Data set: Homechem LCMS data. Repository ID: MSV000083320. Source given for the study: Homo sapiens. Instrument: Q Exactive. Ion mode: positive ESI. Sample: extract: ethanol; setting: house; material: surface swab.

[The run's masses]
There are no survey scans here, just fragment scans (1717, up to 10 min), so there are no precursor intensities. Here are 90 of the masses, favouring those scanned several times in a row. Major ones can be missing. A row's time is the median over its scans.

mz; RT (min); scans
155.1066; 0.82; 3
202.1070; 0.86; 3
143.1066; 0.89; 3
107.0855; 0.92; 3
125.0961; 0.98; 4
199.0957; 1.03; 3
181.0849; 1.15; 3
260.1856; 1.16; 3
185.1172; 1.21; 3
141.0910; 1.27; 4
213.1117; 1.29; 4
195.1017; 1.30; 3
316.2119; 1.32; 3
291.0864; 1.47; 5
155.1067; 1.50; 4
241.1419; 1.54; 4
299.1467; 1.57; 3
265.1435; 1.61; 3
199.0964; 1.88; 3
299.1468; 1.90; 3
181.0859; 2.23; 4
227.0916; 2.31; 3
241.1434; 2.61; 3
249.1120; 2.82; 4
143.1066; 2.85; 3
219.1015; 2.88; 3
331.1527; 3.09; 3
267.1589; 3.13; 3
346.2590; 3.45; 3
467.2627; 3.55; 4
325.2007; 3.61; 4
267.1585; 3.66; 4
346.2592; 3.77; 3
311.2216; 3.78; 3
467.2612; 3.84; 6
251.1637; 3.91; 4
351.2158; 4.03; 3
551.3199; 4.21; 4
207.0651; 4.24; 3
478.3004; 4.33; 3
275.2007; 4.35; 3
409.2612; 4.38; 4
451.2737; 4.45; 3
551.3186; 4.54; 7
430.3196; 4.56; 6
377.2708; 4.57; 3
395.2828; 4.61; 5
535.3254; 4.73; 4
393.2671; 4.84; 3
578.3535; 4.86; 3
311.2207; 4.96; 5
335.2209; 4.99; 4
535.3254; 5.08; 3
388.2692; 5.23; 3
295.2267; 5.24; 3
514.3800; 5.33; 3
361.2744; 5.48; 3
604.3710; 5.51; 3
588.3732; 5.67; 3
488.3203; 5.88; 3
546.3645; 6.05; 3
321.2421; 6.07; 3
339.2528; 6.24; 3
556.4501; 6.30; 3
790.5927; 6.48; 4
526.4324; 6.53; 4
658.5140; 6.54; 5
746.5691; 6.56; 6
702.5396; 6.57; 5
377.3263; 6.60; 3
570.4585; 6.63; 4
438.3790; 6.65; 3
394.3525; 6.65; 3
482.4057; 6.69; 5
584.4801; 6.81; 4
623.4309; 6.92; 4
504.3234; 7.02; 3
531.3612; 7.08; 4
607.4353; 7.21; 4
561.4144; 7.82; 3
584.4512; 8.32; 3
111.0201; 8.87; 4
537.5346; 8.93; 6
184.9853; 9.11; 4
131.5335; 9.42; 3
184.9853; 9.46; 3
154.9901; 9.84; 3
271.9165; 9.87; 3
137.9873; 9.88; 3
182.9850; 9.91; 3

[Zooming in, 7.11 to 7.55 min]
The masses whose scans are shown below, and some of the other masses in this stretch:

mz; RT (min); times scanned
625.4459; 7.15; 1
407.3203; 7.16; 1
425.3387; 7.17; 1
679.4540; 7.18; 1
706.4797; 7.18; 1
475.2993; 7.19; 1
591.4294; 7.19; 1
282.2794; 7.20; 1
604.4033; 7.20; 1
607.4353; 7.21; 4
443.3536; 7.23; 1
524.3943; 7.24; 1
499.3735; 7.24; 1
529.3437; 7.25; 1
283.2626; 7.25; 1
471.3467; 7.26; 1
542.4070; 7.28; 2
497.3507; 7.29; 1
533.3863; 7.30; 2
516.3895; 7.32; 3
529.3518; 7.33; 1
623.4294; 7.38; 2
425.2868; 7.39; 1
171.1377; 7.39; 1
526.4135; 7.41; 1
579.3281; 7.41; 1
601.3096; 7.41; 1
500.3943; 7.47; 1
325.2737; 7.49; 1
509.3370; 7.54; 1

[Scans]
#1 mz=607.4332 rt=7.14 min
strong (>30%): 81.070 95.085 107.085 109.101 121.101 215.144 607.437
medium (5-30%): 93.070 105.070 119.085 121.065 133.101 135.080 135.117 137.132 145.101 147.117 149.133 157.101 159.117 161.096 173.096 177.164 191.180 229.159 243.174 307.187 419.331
Ion formula probably C39H59O5+. This scan alone may not settle the call.
Annotated peaks: m/z 81.070 C6H9+; m/z 93.070 C7H9+; m/z 95.085 C7H11+; m/z 105.070 C8H9+; m/z 107.085 C8H11+; m/z 109.101 C8H13+; m/z 119.085 C9H11+; m/z 121.065 C8H9O+; m/z 135.117 C10H15+; m/z 137.132 C10H17+; m/z 147.117 C11H15+; m/z 149.133 C11H17+; m/z 157.101 C12H13+; m/z 159.117 C12H15+; m/z 161.096 C11H13O+; m/z 173.096 C12H13O+; m/z 177.164 C13H21+; m/z 191.180 C14H23+; m/z 215.144 C15H19O+; m/z 229.159 C16H21O+; m/z 243.174 C17H23O+; m/z 419.331 C30H43O+; m/z 607.437 precursor

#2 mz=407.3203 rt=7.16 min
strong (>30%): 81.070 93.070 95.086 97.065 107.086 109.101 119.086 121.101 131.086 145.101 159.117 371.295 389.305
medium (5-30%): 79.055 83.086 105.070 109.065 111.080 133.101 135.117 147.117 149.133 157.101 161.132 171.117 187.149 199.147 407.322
Small ions: 171.117 C13H15+, 161.132 C12H17+, 159.117 C12H15+, 157.101 C12H13+, 149.133 C11H17+, 147.117 C11H15+, 135.117 C10H15+, 131.086 C10H11+, 119.086 C9H11+, 109.101 C8H13+, 109.065 C7H9O+, 107.086 C8H11+, 105.070 C8H9+, 97.065 C6H9O+, 95.086 C7H11+, 93.070 C7H9+, 83.086 C6H11+, 81.070 C6H9+, 79.055 C6H7+.

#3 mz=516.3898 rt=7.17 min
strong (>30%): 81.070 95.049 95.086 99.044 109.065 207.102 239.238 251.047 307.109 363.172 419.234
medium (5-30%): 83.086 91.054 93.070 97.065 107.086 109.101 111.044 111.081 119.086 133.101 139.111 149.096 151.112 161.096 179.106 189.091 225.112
Small ions: 151.112 C10H15O+, 119.086 C9H11+, 111.081 C7H11O+, 111.044 C6H7O2+, 109.101 C8H13+, 109.065 C7H9O+, 107.086 C8H11+, 99.044 C5H7O2+, 97.065 C6H9O+, 95.086 C7H11+, 95.049 C6H7O+, 93.070 C7H9+, 91.054 C7H7+, 83.086 C6H11+, 81.070 C6H9+.

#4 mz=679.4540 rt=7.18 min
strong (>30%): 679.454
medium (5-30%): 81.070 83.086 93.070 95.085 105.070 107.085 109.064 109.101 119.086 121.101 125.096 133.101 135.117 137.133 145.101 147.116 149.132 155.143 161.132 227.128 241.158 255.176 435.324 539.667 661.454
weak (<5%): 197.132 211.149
Candidate ion formulas, none certain: C42H63O7+, score 0.09. Small ions: 161.132 C12H17+, 155.143 C10H19O+, 149.132 C11H17+, 147.116 C11H15+, 137.133 C10H17+, 135.117 C10H15+, 119.086 C9H11+, 109.101 C8H13+, 107.085 C8H11+, 105.070 C8H9+, 95.085 C7H11+, 93.070 C7H9+, 83.086 C6H11+, 81.070 C6H9+.

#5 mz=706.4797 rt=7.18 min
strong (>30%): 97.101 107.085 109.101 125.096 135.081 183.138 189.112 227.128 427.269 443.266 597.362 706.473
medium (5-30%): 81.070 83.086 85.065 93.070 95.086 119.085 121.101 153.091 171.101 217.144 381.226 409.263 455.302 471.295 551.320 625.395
Candidate ion formulas, none certain: C40H69NO7P+, score 0.50. If right, neutral C40H68NO7P, [M+H]+. If C40H69NO7P+: peaks explained: 227.128 C12H19O4+, 217.144 C11H21O4+, 189.112 C9H17O4+, 183.138 C11H19O2+, 171.101 C9H15O3+, 153.091 C9H13O2+, 119.085 C9H11+, 109.101 C8H13+, 107.085 C8H11+, 97.101 C7H13+, 95.086 C7H11+, 93.070 C7H9+, 85.065 C5H9O+, 83.086 C6H11+, 81.070 C6H9+.

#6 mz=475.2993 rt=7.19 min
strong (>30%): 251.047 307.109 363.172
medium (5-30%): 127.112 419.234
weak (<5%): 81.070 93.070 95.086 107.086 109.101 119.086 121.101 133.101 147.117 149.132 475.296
[M+H]+ of C28H43O4P; best candidate, uncertain: bis(2,4-ditert-butylphenyl) hydrogen phosphate, CC(C)(C)c1ccc(OP(=O)(O)Oc2ccc(C(C)(C)C)cc2C(C)(C)C)c(C(C)(C)C)c1. Likely class: Organic phosphoric acids and derivatives.
Annotated peaks: m/z 93.070 C7H9+; m/z 107.086 C8H11+; m/z 109.101 C8H13+; m/z 127.112 C8H15O+; m/z 147.117 C11H15+; m/z 251.047 C12H12O4P+; m/z 307.109 C16H20O4P+; m/z 363.172 C20H28O4P+; m/z 419.234 C24H36O4P+; m/z 475.296 precursor
Candidates for C28H43O4P [M+H]+, with the chance of each: bis(2,4-ditert-butylphenyl) hydrogen phosphate, CC(C)(C)c1ccc(OP(=O)(O)Oc2ccc(C(C)(C)C)cc2C(C)(C)C)c(C(C)(C)C)c1: 0.57; other: 0.43

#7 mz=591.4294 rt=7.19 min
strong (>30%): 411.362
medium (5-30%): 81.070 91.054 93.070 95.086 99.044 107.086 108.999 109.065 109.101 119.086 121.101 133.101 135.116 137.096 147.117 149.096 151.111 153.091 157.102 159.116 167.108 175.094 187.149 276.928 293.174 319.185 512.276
Ion formula probably C31H60NO9+. What was isolated is the M+1 isotope of that ion.

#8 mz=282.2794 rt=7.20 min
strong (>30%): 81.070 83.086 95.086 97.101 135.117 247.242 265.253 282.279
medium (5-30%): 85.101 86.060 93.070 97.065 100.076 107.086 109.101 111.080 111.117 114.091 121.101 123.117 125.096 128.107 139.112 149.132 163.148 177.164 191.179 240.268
Tentatively the lipid FA 18:1 amide (C18H35NO, [M+H]+).
Annotated peaks: m/z 81.070 C6H9+; m/z 83.086 C6H11+; m/z 85.101 C6H13+; m/z 86.060 C4H8NO+; m/z 93.070 C7H9+; m/z 95.086 C7H11+; m/z 97.065 C6H9O+; m/z 97.101 C7H13+; m/z 100.076 C5H10NO+; m/z 107.086 C8H11+; m/z 109.101 C8H13+; m/z 111.080 C7H11O+; m/z 111.117 C8H15+; m/z 114.091 C6H12NO+; m/z 123.117 C9H15+; m/z 128.107 C7H14NO+; m/z 135.117 C10H15+; m/z 139.112 C9H15O+; m/z 149.132 C11H17+; m/z 240.268 C16H34N+; m/z 247.242 C18H31+; m/z 265.253 C18H33O+; m/z 282.279 precursor

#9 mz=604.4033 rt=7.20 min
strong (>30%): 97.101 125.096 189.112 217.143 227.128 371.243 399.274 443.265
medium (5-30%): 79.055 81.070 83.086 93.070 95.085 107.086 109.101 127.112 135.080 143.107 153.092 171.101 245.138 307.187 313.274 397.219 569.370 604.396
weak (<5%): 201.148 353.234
Ion C31H58NO10+, likely [M+NH4]+ of C31H54O10; structure open.
Annotated peaks: m/z 79.055 C6H7+; m/z 81.070 C6H9+; m/z 83.086 C6H11+; m/z 93.070 C7H9+; m/z 95.085 C7H11+; m/z 97.101 C7H13+; m/z 107.086 C8H11+; m/z 109.101 C8H13+; m/z 127.112 C8H15O+; m/z 143.107 C8H15O2+; m/z 153.092 C9H13O2+; m/z 171.101 C9H15O3+; m/z 189.112 C9H17O4+; m/z 201.148 C11H21O3+; m/z 217.143 C11H21O4+; m/z 227.128 C12H19O4+; m/z 245.138 C12H21O5+; m/z 313.274 C19H37O3+; m/z 371.243 C20H35O6+; m/z 399.274 C22H39O6+; m/z 443.265 C23H39O8+; m/z 569.370 C31H53O9+

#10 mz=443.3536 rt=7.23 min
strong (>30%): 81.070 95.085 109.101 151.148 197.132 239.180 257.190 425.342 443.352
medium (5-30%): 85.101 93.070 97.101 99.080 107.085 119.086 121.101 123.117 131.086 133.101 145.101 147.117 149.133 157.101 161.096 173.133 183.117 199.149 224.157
Ion C29H47O3+, likely [M+H]+ of C29H46O3; structure open.
Annotated peaks: m/z 81.070 C6H9+; m/z 85.101 C6H13+; m/z 93.070 C7H9+; m/z 95.085 C7H11+; m/z 97.101 C7H13+; m/z 99.080 C6H11O+; m/z 107.085 C8H11+; m/z 109.101 C8H13+; m/z 119.086 C9H11+; m/z 123.117 C9H15+; m/z 131.086 C10H11+; m/z 147.117 C11H15+; m/z 149.133 C11H17+; m/z 151.148 C11H19+; m/z 157.101 C12H13+; m/z 161.096 C11H13O+; m/z 173.133 C13H17+; m/z 183.117 C14H15+; m/z 197.132 C15H17+; m/z 199.149 C15H19+; m/z 224.157 C17H20+•; m/z 239.180 C18H23+; m/z 257.190 C18H25O+; m/z 425.342 C29H45O2+; m/z 443.352 precursor
Candidates for C29H46O3 [M+H]+, with the chance of each: Nandrolone undecanoate, CCCCCCCCCCC(=O)OC1CCC2C3CCC4=CC(=O)CCC4C3CCC12C: 0.43; CCCCCCCCCCC(=O)OC1CCC2(C)C(=CCC3C4CCC(=O)C4CCC32)C1: 0.03; other: 0.54

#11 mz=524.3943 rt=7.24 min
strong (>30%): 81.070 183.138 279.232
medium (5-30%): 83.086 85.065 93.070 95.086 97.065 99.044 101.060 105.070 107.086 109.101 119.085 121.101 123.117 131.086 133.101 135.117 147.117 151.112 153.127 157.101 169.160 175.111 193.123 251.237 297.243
Ion formula probably C30H54NO6+. This scan alone may not settle the call.
Annotated peaks: m/z 81.070 C6H9+; m/z 83.086 C6H11+; m/z 85.065 C5H9O+; m/z 93.070 C7H9+; m/z 95.086 C7H11+; m/z 97.065 C6H9O+; m/z 99.044 C5H7O2+; m/z 101.060 C5H9O2+; m/z 105.070 C8H9+; m/z 107.086 C8H11+; m/z 109.101 C8H13+; m/z 119.085 C9H11+; m/z 123.117 C9H15+; m/z 131.086 C10H11+; m/z 135.117 C10H15+; m/z 147.117 C11H15+; m/z 151.112 C10H15O+; m/z 153.127 C10H17O+; m/z 157.101 C12H13+; m/z 169.160 C11H21O+; m/z 175.111 C12H15O+; m/z 183.138 C11H19O2+; m/z 193.123 C12H17O2+; m/z 251.237 C17H31O+; m/z 279.232 C18H31O2+; m/z 297.243 C18H33O3+

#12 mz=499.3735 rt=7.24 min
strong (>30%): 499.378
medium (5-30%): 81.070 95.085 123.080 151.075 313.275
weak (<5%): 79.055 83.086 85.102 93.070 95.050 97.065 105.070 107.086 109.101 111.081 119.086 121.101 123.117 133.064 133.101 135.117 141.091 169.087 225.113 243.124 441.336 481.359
Ion formula probably C30H52NaO4+. This scan alone may not settle the call.
Annotated peaks: m/z 79.055 C6H7+; m/z 81.070 C6H9+; m/z 83.086 C6H11+; m/z 85.102 C6H13+; m/z 93.070 C7H9+; m/z 95.050 C6H7O+; m/z 95.085 C7H11+; m/z 97.065 C6H9O+; m/z 105.070 C8H9+; m/z 107.086 C8H11+; m/z 109.101 C8H13+; m/z 111.081 C7H11O+; m/z 119.086 C9H11+; m/z 123.117 C9H15+; m/z 133.064 C9H9O+; m/z 135.117 C10H15+; m/z 141.091 C8H13O2+; m/z 151.075 C9H11O2+; m/z 169.087 C9H13O3+; m/z 499.378 precursor

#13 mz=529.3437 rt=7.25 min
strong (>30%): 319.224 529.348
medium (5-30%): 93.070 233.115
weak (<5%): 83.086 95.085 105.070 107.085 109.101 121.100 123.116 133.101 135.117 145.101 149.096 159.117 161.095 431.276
Small ions: 93.070 C7H9+.

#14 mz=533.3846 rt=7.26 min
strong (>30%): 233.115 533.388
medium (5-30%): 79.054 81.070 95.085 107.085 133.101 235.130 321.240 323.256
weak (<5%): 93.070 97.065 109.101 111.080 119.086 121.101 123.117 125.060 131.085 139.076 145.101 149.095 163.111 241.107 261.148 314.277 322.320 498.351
Candidate ion formulas, none certain: C33H49N4O2+, score 0.09. Small ions: 119.086 C9H11+, 107.085 C8H11+, 95.085 C7H11+, 81.070 C6H9+, 79.054 C6H7+.

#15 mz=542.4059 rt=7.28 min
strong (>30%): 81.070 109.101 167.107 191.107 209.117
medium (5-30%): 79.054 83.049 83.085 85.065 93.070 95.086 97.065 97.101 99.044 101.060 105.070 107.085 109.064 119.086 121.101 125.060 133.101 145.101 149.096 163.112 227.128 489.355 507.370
Ion formula probably C30H56NO7+. This ion alone may not settle the call.
Annotated peaks: m/z 79.054 C6H7+; m/z 81.070 C6H9+; m/z 83.049 C5H7O+; m/z 83.085 C6H11+; m/z 85.065 C5H9O+; m/z 93.070 C7H9+; m/z 95.086 C7H11+; m/z 97.065 C6H9O+; m/z 97.101 C7H13+; m/z 99.044 C5H7O2+; m/z 101.060 C5H9O2+; m/z 105.070 C8H9+; m/z 107.085 C8H11+; m/z 109.064 C7H9O+; m/z 109.101 C8H13+; m/z 119.086 C9H11+; m/z 125.060 C7H9O2+; m/z 149.096 C10H13O+; m/z 163.112 C11H15O+; m/z 167.107 C10H15O2+; m/z 191.107 C12H15O2+; m/z 209.117 C12H17O3+; m/z 227.128 C12H19O4+; m/z 489.355 C30H49O5+; m/z 507.370 C30H51O6+

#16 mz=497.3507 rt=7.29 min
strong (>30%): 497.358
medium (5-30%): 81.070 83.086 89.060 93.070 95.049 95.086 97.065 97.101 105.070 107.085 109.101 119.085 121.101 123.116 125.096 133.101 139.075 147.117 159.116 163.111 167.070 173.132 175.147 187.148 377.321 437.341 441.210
Small ions: 173.132 C13H17+, 159.116 C12H15+, 147.117 C11H15+, 123.116 C9H15+, 119.085 C9H11+, 109.101 C8H13+, 107.085 C8H11+, 105.070 C8H9+, 97.101 C7H13+, 97.065 C6H9O+, 95.086 C7H11+, 95.049 C6H7O+, 93.070 C7H9+, 89.060 C4H9O2+, 83.086 C6H11+, 81.070 C6H9+.

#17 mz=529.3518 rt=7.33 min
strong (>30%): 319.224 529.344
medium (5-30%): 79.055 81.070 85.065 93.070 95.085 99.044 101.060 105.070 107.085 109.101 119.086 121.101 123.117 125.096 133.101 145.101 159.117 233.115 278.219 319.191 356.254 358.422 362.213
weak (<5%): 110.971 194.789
Small ions: 159.117 C12H15+, 123.117 C9H15+, 119.086 C9H11+, 109.101 C8H13+, 107.085 C8H11+, 105.070 C8H9+, 101.060 C5H9O2+, 95.085 C7H11+, 93.070 C7H9+, 81.070 C6H9+, 79.055 C6H7+.

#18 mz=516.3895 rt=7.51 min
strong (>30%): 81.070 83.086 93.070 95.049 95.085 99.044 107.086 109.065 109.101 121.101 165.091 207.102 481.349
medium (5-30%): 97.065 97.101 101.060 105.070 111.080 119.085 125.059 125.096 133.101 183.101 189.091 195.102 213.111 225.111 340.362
Ion C28H54NO7+, likely [M+NH4]+ of C28H50O7; structure open.
Annotated peaks: m/z 81.070 C6H9+; m/z 83.086 C6H11+; m/z 93.070 C7H9+; m/z 95.049 C6H7O+; m/z 95.085 C7H11+; m/z 97.065 C6H9O+; m/z 97.101 C7H13+; m/z 99.044 C5H7O2+; m/z 101.060 C5H9O2+; m/z 105.070 C8H9+; m/z 107.086 C8H11+; m/z 109.065 C7H9O+; m/z 109.101 C8H13+; m/z 111.080 C7H11O+; m/z 119.085 C9H11+; m/z 125.059 C7H9O2+; m/z 165.091 C10H13O2+; m/z 183.101 C10H15O3+; m/z 189.091 C12H13O2+; m/z 195.102 C11H15O3+; m/z 207.102 C12H15O3+; m/z 225.111 C12H17O4+
Candidates for C28H50O7 [M+NH4]+, with the chance of each: CCCCCCCCCCCCCCCC(=O)OCC1OC2(O)C(C)(C)C2(O)C2(O)C(C)(C)C12O: 0.15; other: 0.85

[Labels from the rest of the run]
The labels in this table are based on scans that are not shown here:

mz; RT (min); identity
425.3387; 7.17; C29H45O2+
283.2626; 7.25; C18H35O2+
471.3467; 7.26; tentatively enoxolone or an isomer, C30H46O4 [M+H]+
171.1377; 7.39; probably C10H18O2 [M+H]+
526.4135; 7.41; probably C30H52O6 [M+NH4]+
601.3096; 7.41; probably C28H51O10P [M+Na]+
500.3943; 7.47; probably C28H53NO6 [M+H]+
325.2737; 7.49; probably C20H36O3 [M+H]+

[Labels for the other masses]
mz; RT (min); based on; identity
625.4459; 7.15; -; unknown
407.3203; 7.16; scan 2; unknown
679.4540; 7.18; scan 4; unknown
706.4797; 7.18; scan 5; unknown
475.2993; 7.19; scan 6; tentatively bis(2,4-ditert-butylphenyl) hydrogen phosphate, C28H43O4P [M+H]+, usually a lab contaminant
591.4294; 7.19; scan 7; perhaps an isotope peak of C31H60NO9+
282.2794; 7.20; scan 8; tentatively FA 18:1 amide, C18H35NO [M+H]+, usually a lab contaminant
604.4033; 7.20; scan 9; probably C31H54O10 [M+NH4]+
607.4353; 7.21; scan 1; tentatively C39H59O5+
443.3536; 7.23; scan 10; probably C29H46O3 [M+H]+
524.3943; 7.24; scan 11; tentatively C30H54NO6+
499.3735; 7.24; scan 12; tentatively C30H52NaO4+
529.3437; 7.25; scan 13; unknown
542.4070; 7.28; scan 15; tentatively C30H56NO7+
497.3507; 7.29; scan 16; unknown
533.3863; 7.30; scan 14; unknown
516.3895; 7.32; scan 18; probably C28H50O7 [M+NH4]+
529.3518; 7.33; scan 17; unknown
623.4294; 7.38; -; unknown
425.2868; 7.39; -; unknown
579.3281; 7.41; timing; probably [M+H]+ of the molecule that gives 601.3096 (C28H51O10P)
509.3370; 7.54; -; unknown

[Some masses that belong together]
- At 7.41 min, 2 masses probably come from one molecule, C28H51O10P: 601.3096 [M+Na]+ and 579.3281 [M+H]+.